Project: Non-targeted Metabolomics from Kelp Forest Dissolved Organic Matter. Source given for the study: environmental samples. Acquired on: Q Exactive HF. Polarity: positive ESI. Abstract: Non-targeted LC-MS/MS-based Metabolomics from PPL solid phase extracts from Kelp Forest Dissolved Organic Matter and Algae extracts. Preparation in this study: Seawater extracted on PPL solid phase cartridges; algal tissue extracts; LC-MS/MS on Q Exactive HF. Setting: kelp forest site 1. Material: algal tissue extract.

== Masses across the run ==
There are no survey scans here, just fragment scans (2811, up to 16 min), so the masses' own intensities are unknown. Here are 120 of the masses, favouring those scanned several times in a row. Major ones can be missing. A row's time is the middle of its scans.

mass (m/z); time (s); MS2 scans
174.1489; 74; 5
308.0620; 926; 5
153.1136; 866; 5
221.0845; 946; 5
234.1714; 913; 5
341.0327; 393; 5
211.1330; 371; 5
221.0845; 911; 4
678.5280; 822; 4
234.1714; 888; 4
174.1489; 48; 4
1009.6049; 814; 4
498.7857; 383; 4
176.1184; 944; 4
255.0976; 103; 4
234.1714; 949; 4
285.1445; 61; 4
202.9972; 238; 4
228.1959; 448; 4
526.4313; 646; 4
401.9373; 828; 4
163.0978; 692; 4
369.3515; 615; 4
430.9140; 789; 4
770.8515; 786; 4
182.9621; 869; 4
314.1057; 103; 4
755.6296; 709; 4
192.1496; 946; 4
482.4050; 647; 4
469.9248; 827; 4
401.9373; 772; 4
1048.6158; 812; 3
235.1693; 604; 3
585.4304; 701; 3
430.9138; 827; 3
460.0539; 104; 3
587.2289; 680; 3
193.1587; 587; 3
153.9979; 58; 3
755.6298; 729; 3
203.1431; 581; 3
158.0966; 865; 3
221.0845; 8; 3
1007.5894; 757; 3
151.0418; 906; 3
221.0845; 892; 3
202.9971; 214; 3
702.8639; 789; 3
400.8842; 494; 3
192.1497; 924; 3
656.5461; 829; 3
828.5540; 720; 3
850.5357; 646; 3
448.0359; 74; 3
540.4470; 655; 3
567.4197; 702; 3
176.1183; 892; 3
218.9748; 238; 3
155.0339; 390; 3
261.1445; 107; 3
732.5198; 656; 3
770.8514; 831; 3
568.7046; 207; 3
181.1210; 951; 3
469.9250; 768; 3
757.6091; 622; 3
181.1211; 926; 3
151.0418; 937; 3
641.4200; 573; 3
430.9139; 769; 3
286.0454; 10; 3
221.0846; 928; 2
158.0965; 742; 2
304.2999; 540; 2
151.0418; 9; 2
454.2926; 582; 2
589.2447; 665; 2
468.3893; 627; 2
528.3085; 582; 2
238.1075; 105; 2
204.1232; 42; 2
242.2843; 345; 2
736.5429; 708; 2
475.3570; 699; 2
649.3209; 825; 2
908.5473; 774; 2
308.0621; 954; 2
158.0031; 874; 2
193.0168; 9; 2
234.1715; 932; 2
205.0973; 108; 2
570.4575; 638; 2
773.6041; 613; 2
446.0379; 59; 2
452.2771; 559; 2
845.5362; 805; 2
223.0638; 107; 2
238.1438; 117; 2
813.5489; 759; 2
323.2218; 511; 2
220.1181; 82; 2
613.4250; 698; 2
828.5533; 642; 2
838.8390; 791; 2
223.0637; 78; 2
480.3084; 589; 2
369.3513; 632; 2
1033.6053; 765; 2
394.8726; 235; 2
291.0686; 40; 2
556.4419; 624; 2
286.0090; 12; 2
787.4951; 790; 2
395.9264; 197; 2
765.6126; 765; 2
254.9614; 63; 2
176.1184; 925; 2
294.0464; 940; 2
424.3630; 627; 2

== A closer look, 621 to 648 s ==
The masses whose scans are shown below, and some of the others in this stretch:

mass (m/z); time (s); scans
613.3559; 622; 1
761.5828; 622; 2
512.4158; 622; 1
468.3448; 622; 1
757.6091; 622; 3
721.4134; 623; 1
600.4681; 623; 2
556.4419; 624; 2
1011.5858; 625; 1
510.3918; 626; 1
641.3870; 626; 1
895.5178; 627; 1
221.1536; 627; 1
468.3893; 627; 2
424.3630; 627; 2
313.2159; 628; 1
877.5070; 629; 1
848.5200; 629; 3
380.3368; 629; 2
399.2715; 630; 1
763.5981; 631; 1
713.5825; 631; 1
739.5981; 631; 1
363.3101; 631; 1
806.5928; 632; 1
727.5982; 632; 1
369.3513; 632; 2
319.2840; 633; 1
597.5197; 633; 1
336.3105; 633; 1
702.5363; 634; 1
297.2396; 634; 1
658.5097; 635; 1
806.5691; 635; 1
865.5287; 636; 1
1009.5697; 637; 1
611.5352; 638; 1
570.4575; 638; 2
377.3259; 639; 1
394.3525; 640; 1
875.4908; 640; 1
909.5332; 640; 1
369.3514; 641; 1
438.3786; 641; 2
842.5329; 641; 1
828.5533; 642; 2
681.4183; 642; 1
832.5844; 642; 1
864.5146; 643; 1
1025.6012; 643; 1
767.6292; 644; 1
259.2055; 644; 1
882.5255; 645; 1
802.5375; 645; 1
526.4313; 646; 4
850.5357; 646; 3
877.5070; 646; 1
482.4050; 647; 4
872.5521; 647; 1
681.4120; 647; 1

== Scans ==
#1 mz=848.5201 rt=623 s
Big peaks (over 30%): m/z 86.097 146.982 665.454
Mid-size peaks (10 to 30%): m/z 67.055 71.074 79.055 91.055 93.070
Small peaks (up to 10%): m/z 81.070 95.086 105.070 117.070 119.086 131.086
Ion C48H76NNaO8P+, likely [M+Na]+ of C48H76NO8P; structure open.
Peak assignments: 67.055 C5H7+; 79.055 C6H7+; 81.070 C6H9+; 86.097 C5H12N+; 91.055 C7H7+; 93.070 C7H9+; 95.086 C7H11+; 105.070 C8H9+; 117.070 C9H9+; 119.086 C9H11+; 131.086 C10H11+; 146.982 C2H5NaO4P+

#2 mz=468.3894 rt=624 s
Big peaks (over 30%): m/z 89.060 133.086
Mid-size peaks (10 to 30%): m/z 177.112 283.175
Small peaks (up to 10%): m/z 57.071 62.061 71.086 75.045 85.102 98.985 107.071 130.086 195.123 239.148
Ion C24H54NO7+, likely [M+NH4]+ of C24H50O7; structure open. Class: Organooxygen compounds.
Peak assignments: 283.175 C12H27O7+
Ranked candidates for C24H50O7 [M+NH4]+: Hexaethylene glycol monododecyl ether, CCCCCCCCCCCCOCCOCCOCCOCCOCCOCCO: 0.15; CCCCCCCCCCC(C)OCCOCCOCCOCCOCCOCCO (in silico): 0.05; CCCCCCCC(CCCC)OCCOCCOCCOCCOCCOCCO: 0.04; something else: 0.76

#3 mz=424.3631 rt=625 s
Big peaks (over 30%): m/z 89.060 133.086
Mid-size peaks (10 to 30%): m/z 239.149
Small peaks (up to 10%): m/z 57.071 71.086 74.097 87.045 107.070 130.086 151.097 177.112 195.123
Likely Laureth-5, CCCCCCCCCCCCOCCOCCOCCOCCOCCO or a close isomer (C22H46O6, [M+NH4]+). Class: Organooxygen compounds.
Peak assignments: 151.097 C6H15O4+; 239.149 C10H23O6+
Ranked candidates for C22H46O6 [M+NH4]+: Laureth-5, CCCCCCCCCCCCOCCOCCOCCOCCOCCO: 0.49; CCCCCCCCCCC(C)OCCOCCOCCOCCOCCO: 0.17; CCCCCCCCCC(CC)OCCOCCOCCOCCOCCO: 0.09; CCCCCCCC(CCCC)OCCOCCOCCOCCOCCO: 0.04; something else: 0.21

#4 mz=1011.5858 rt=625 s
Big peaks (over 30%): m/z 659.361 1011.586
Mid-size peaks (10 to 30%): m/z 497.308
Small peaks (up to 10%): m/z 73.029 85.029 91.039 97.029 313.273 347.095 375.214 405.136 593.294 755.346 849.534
Precursor loses C6H10O5 to 849.534. By mass alone: 97.029 C5H5O2+, 91.039 C3H7O3+, 85.029 C4H5O2+, 73.029 C3H5O2+.

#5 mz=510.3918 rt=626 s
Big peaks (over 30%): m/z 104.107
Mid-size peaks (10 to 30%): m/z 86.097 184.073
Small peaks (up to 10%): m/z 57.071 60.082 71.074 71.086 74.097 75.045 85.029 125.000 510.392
LPC O-18:0, C26H56NO6P, [M+H]+ (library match).
Peak assignments: 57.071 C4H9+; 60.082 C3H10N+; 71.086 C5H11+; 75.045 C3H7O2+; 86.097 C5H12N+; 104.107 C5H14NO+; 125.000 C2H6O4P+; 184.073 C5H15NO4P+; 510.392 C26H57NO6P+ precursor

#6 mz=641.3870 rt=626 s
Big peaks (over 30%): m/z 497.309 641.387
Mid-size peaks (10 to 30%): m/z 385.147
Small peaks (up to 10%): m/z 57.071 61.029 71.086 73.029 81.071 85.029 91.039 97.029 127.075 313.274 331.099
By mass alone: 127.075 C7H11O2+, 97.029 C5H5O2+, 91.039 C3H7O3+, 85.029 C4H5O2+, 81.071 C6H9+, 73.029 C3H5O2+, 71.086 C5H11+. Tentative formulas, best first: C32H58NaO11+, score 0.20.

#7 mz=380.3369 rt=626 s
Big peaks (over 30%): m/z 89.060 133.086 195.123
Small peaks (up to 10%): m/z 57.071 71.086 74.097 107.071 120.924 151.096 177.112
Tentatively 3,6,9,12-Tetraoxatetracosan-1-ol, CCCCCCCCCCCCOCCOCCOCCOCCO or a related isomer (C20H42O5, [M+NH4]+). Class: Organooxygen compounds.
Peak assignments: 107.071 C4H11O3+; 151.096 C6H15O4+; 195.123 C8H19O5+

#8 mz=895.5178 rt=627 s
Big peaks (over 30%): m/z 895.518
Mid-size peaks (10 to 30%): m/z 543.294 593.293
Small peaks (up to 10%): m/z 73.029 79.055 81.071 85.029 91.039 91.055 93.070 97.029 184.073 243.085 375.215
By mass alone: 97.029 C5H5O2+, 93.070 C7H9+, 91.055 C7H7+, 91.039 C3H7O3+, 85.029 C4H5O2+, 79.055 C6H7+, 73.029 C3H5O2+.

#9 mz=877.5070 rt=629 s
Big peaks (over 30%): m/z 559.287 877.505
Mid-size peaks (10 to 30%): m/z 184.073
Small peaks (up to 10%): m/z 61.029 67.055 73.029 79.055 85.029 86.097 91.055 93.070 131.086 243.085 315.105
By mass alone: 131.086 C10H11+, 93.070 C7H9+, 91.055 C7H7+, 86.097 C5H12N+, 85.029 C4H5O2+, 79.055 C6H7+, 73.029 C3H5O2+, 67.055 C5H7+.

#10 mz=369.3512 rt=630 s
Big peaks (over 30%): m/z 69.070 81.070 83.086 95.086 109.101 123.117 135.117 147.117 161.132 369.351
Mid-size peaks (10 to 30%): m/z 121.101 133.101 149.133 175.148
Ion formula C27H45+; adduct and structure open. Class: Steroids and steroid derivatives.
Peak assignments: 69.070 C5H9+; 81.070 C6H9+; 83.086 C6H11+; 95.086 C7H11+; 109.101 C8H13+; 121.101 C9H13+; 123.117 C9H15+; 133.101 C10H13+; 135.117 C10H15+; 147.117 C11H15+; 149.133 C11H17+; 161.132 C12H17+; 175.148 C13H19+; 369.351 C27H45+ precursor

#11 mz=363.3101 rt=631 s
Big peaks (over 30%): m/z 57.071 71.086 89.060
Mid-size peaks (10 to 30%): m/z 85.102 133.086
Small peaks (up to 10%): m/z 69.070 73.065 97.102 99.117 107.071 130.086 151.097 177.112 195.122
Comes out with scan 7, and the two masses fit one molecule, C20H42O5, as [M+NH4]+ there and [M+H]+ here. C20H42O5, seen as [M+H]+. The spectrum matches 3,6,9,12-Tetraoxatetracosan-1-ol, CCCCCCCCCCCCOCCOCCOCCOCCO (MSI level 2). Chain, branch and double-bond positions are not determined.
Peak assignments: 57.071 C4H9+; 69.070 C5H9+; 71.086 C5H11+; 73.065 C4H9O+; 85.102 C6H13+; 97.102 C7H13+; 99.117 C7H15+; 107.071 C4H11O3+; 151.097 C6H15O4+; 195.122 C8H19O5+

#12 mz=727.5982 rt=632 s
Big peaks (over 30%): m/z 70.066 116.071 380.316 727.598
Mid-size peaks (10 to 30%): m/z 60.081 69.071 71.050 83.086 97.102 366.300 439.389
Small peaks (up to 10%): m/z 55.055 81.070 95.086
By mass alone: 116.071 C5H10NO2+, 97.102 C7H13+, 95.086 C7H11+, 83.086 C6H11+, 81.070 C6H9+, 71.050 C4H7O+, 70.066 C4H8N+. Tentative formulas, best first: C45H79N2O5+, score 0.47.

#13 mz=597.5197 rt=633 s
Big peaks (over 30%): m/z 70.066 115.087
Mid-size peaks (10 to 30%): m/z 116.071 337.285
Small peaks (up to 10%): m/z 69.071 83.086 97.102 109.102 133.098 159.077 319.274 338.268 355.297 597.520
Ion C35H69N2O5+, likely [M+H]+ of C35H68N2O5; structure open.
Peak assignments: 70.066 C4H8N+; 83.086 C6H11+; 115.087 C5H11N2O+; 116.071 C5H10NO2+; 319.274 C20H35N2O+; 337.285 C20H37N2O2+; 355.297 C20H39N2O3+; 597.520 C35H69N2O5+ precursor
Ranked candidates for C35H68N2O5 [M+H]+: CCCCCCCCCCCCC(CC(=O)NC(CCCN)C(=O)O)OC(=O)CCCCCCCCCCCC(C)C (in silico): 0.10; CC(C)CCCCCCCCCCCC(=O)OC(CCCCCCCCCC(C)C)CC(=O)NC(CCCN)C(=O)O (in silico): 0.05; CCCCCCCCCCCCCCC(=O)OC(CCCCCCC)CCCCCCC(=O)NC(CCCN)C(=O)O: 0.03; 5-amino-2-(9-undecanoyloxynonadecanoylamino)pentanoic acid, CCCCCCCCCCC(=O)OC(CCCCCCCCCC)CCCCCCCC(=O)NC(CCCN)C(=O)O: 0.03; something else: 0.79

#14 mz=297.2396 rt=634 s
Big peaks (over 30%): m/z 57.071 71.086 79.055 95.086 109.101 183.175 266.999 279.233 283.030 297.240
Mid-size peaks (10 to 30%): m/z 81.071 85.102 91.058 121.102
Ion C16H34NaO3+, likely [M+Na]+ of C16H34O3; structure open. This ion alone may not settle the call.
Peak assignments: 57.071 C4H9+; 71.086 C5H11+; 79.055 C6H7+; 81.071 C6H9+; 85.102 C6H13+; 95.086 C7H11+; 109.101 C8H13+; 121.102 C9H13+; 183.175 C12H23O+; 297.240 C16H34NaO3+ precursor

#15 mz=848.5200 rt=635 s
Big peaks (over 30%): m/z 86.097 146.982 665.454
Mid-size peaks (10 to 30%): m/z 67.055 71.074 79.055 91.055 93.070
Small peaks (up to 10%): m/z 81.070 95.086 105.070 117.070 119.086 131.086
Ion C48H76NNaO8P+, likely [M+Na]+ of C48H76NO8P; structure open. Class: Glycerophospholipids.
Peak assignments: 67.055 C5H7+; 79.055 C6H7+; 81.070 C6H9+; 86.097 C5H12N+; 91.055 C7H7+; 93.070 C7H9+; 95.086 C7H11+; 105.070 C8H9+; 117.070 C9H9+; 119.086 C9H11+; 131.086 C10H11+; 146.982 C2H5NaO4P+

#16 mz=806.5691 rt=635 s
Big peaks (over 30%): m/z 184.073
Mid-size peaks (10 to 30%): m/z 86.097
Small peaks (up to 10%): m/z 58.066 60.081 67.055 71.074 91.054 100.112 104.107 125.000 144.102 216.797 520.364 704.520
Level 3: PC 38:6 | C46H80NO8P | [M+H]+.
Peak assignments: 60.081 C3H10N+; 86.097 C5H12N+; 125.000 C2H6O4P+; 184.073 C5H15NO4P+

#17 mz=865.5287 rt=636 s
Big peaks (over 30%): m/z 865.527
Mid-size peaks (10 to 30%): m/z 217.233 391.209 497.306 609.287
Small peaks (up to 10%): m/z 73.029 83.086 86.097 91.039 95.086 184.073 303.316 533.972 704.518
By mass alone: 95.086 C7H11+, 91.039 C3H7O3+, 86.097 C5H12N+, 83.086 C6H11+.

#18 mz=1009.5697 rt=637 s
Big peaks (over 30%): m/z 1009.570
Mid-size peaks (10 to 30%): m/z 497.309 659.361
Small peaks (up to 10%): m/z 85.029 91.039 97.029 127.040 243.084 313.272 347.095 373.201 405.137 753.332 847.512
By mass alone: 127.040 C6H7O3+, 97.029 C5H5O2+, 91.039 C3H7O3+, 85.029 C4H5O2+.

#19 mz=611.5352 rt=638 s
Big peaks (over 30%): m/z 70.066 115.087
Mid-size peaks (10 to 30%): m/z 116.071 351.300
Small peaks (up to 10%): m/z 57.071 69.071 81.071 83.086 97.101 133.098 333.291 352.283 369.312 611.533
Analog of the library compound (CCCCCCCCCCCCCCC(=O)OC(CCCCCCC)CCCCCCC(=O)NC(CCCN)C(=O)O); mass difference +14.0157, +CH2. Ion C36H71N2O5+, neutral C36H70N2O5. The link is tentative.
Peak assignments: 70.066 C4H8N+; 115.087 C5H11N2O+; 116.071 C5H10NO2+; 133.098 C5H13N2O2+; 333.291 C21H37N2O+; 351.300 C21H39N2O2+; 369.312 C21H41N2O3+; 611.533 C36H71N2O5+ precursor

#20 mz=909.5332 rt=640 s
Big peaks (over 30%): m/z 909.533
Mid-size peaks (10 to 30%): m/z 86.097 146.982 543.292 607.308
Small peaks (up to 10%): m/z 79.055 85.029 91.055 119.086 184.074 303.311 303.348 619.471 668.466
By mass alone: 119.086 C9H11+, 91.055 C7H7+, 86.097 C5H12N+, 79.055 C6H7+.

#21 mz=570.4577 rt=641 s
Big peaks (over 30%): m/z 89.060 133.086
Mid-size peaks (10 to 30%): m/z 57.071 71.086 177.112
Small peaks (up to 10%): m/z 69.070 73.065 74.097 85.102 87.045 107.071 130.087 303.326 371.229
Tentatively CCCCCCCCCCCCCOCCOCCOCCOCCOCCOCCOCCOCCO or a related isomer (C29H60O9, [M+NH4]+). Class: Organooxygen compounds.
Peak assignments: 57.071 C4H9+; 71.086 C5H11+; 73.065 C4H9O+; 85.102 C6H13+; 87.045 C4H7O2+; 89.060 C4H9O2+; 133.086 C6H13O3+; 177.112 C8H17O4+

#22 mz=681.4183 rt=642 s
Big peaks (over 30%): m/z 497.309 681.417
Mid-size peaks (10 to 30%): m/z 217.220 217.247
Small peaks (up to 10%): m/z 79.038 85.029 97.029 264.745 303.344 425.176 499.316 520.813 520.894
By mass alone: 97.029 C5H5O2+, 85.029 C4H5O2+.

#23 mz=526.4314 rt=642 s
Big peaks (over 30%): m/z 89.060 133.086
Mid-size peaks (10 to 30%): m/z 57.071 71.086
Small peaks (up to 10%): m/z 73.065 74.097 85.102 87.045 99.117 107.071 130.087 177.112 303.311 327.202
Tentatively CCCCCCCCCCCCCOCCOCCOCCOCCOCCOCCOCCO or a related isomer (C27H56O8, [M+NH4]+). Class: Organooxygen compounds.
Peak assignments: 57.071 C4H9+; 71.086 C5H11+; 85.102 C6H13+

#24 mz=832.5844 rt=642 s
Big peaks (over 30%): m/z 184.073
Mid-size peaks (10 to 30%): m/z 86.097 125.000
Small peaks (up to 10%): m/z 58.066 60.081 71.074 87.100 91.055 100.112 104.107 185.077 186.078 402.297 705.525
PC 40:7, C48H82NO8P, [M+H]+; phosphatidylcholine by its class-specific fragments.
Peak assignments: 60.081 C3H10N+; 86.097 C5H12N+; 125.000 C2H6O4P+; 184.073 C5H15NO4P+; 705.525 C42H74O6P+

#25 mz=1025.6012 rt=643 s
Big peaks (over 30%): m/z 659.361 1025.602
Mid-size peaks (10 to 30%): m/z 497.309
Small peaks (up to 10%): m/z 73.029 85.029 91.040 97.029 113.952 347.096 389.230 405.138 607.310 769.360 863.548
Precursor loses C6H10O5 to 863.548. By mass alone: 97.029 C5H5O2+, 91.040 C3H7O3+, 85.029 C4H5O2+, 73.029 C3H5O2+.

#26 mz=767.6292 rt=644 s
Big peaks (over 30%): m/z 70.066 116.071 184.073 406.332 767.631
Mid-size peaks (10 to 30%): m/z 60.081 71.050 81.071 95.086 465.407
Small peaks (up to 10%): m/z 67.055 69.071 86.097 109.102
By mass alone: 116.071 C5H10NO2+, 109.102 C8H13+, 81.071 C6H9+, 60.081 C3H10N+.

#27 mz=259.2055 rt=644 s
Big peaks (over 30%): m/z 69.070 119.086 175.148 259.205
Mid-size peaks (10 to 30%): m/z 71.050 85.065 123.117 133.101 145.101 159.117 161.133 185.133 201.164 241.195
Ion formula C18H27O+; adduct and structure open.
Peak assignments: 69.070 C5H9+; 71.050 C4H7O+; 85.065 C5H9O+; 119.086 C9H11+; 123.117 C9H15+; 133.101 C10H13+; 145.101 C11H13+; 159.117 C12H15+; 161.133 C12H17+ (C6H10O lost); 175.148 C13H19+ (C5H8O lost); 185.133 C14H17+ (C4H10O lost); 201.164 C15H21+ (C3H6O lost); 241.195 C18H25+ (H2O lost); 259.205 C18H27O+ precursor

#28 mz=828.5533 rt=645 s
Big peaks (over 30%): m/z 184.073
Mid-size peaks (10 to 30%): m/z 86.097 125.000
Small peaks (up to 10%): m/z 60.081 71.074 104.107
Lipid: PC 40:9 (C48H78NO8P, [M+H]+).
Peak assignments: 60.081 C3H10N+; 86.097 C5H12N+; 125.000 C2H6O4P+; 184.073 C5H15NO4P+

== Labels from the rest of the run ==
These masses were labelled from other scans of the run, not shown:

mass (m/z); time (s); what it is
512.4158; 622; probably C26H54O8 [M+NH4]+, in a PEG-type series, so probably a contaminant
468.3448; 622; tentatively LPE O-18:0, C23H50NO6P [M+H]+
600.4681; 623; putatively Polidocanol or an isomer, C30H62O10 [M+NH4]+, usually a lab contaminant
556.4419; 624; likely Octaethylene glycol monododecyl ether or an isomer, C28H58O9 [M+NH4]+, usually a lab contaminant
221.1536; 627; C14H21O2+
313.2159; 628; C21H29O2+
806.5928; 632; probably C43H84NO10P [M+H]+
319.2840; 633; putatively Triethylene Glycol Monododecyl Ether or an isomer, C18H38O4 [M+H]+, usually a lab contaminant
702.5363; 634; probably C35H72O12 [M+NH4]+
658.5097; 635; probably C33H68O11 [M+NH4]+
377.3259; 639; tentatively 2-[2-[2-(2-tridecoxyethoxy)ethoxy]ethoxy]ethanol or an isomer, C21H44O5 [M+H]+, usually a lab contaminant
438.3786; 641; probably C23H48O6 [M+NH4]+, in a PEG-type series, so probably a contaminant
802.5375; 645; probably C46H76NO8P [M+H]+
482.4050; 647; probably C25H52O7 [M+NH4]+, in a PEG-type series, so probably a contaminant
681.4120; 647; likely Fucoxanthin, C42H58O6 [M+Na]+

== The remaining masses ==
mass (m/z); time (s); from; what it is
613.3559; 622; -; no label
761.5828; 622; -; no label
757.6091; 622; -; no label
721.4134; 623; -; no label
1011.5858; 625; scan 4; no label
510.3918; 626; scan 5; putatively LPC O-18:0, C26H56NO6P [M+H]+
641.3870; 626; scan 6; no label
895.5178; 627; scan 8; no label
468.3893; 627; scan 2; probably C24H50O7 [M+NH4]+, in a PEG-type series, so probably a contaminant
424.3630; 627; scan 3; likely Laureth-5 or an isomer, C22H46O6 [M+NH4]+, usually a lab contaminant
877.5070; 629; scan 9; no label
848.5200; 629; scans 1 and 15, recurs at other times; probably C48H76NO8P [M+Na]+ (perhaps background, or a peak's tail)
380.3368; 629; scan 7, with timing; probably [M+NH4]+ of the molecule that gives 363.3101 (putatively 3,6,9,12-Tetraoxatetracosan-1-ol or an isomer), usually a lab contaminant
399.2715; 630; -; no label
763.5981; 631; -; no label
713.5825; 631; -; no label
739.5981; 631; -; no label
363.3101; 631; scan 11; putatively 3,6,9,12-Tetraoxatetracosan-1-ol or an isomer, C20H42O5 [M+H]+, usually a lab contaminant
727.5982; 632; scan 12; no label
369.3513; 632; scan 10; C27H45+
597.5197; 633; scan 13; probably C35H68N2O5 [M+H]+
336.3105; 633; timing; probably [M+NH4]+ of the molecule that gives 319.2840 (putatively Triethylene Glycol Monododecyl Ether or an isomer), usually a lab contaminant
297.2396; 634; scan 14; probably C16H34O3 [M+Na]+
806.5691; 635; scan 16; PC 38:6, C46H80NO8P [M+H]+
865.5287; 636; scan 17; no label
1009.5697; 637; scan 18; no label
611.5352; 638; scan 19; C36H71N2O5+
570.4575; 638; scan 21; tentatively CCCCCCCCCCCCCOCCOCCOCCOCCOCCOCCOCCOCCO or an isomer, C29H60O9 [M+NH4]+, usually a lab contaminant
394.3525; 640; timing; probably [M+NH4]+ of the molecule that gives 377.3259 (C21H44O5), usually a lab contaminant
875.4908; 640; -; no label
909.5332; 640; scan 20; no label
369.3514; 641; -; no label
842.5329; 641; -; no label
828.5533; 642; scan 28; PC 40:9, C48H78NO8P [M+H]+
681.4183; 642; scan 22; no label
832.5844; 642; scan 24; PC 40:7, C48H82NO8P [M+H]+
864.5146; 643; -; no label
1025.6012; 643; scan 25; no label
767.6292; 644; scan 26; no label
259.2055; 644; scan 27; C18H27O+
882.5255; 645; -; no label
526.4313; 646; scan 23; tentatively CCCCCCCCCCCCCOCCOCCOCCOCCOCCOCCOCCO or an isomer, C27H56O8 [M+NH4]+, usually a lab contaminant
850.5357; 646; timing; probably [M+Na]+ of the molecule that gives 828.5533 (PC 40:9)
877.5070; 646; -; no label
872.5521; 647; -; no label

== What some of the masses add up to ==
- At 631 s, 2 masses probably come from one molecule, putatively 3,6,9,12-Tetraoxatetracosan-1-ol or an isomer (C20H42O5), usually a lab contaminant: 363.3101 [M+H]+ and 380.3368 [M+NH4]+.
- At 633 s, 2 masses probably come from one molecule, putatively Triethylene Glycol Monododecyl Ether or an isomer (C18H38O4), usually a lab contaminant: 319.2840 [M+H]+ and 336.3105 [M+NH4]+.
- At 639 s, 2 masses probably come from one molecule, tentatively 2-[2-[2-(2-tridecoxyethoxy)ethoxy]ethoxy]ethanol or an isomer (C21H44O5), usually a lab contaminant: 377.3259 [M+H]+ and 394.3525 [M+NH4]+.
- At 642 s, 2 masses probably come from one molecule, PC 40:9 (C48H78NO8P): 828.5533 [M+H]+ and 850.5357 [M+Na]+.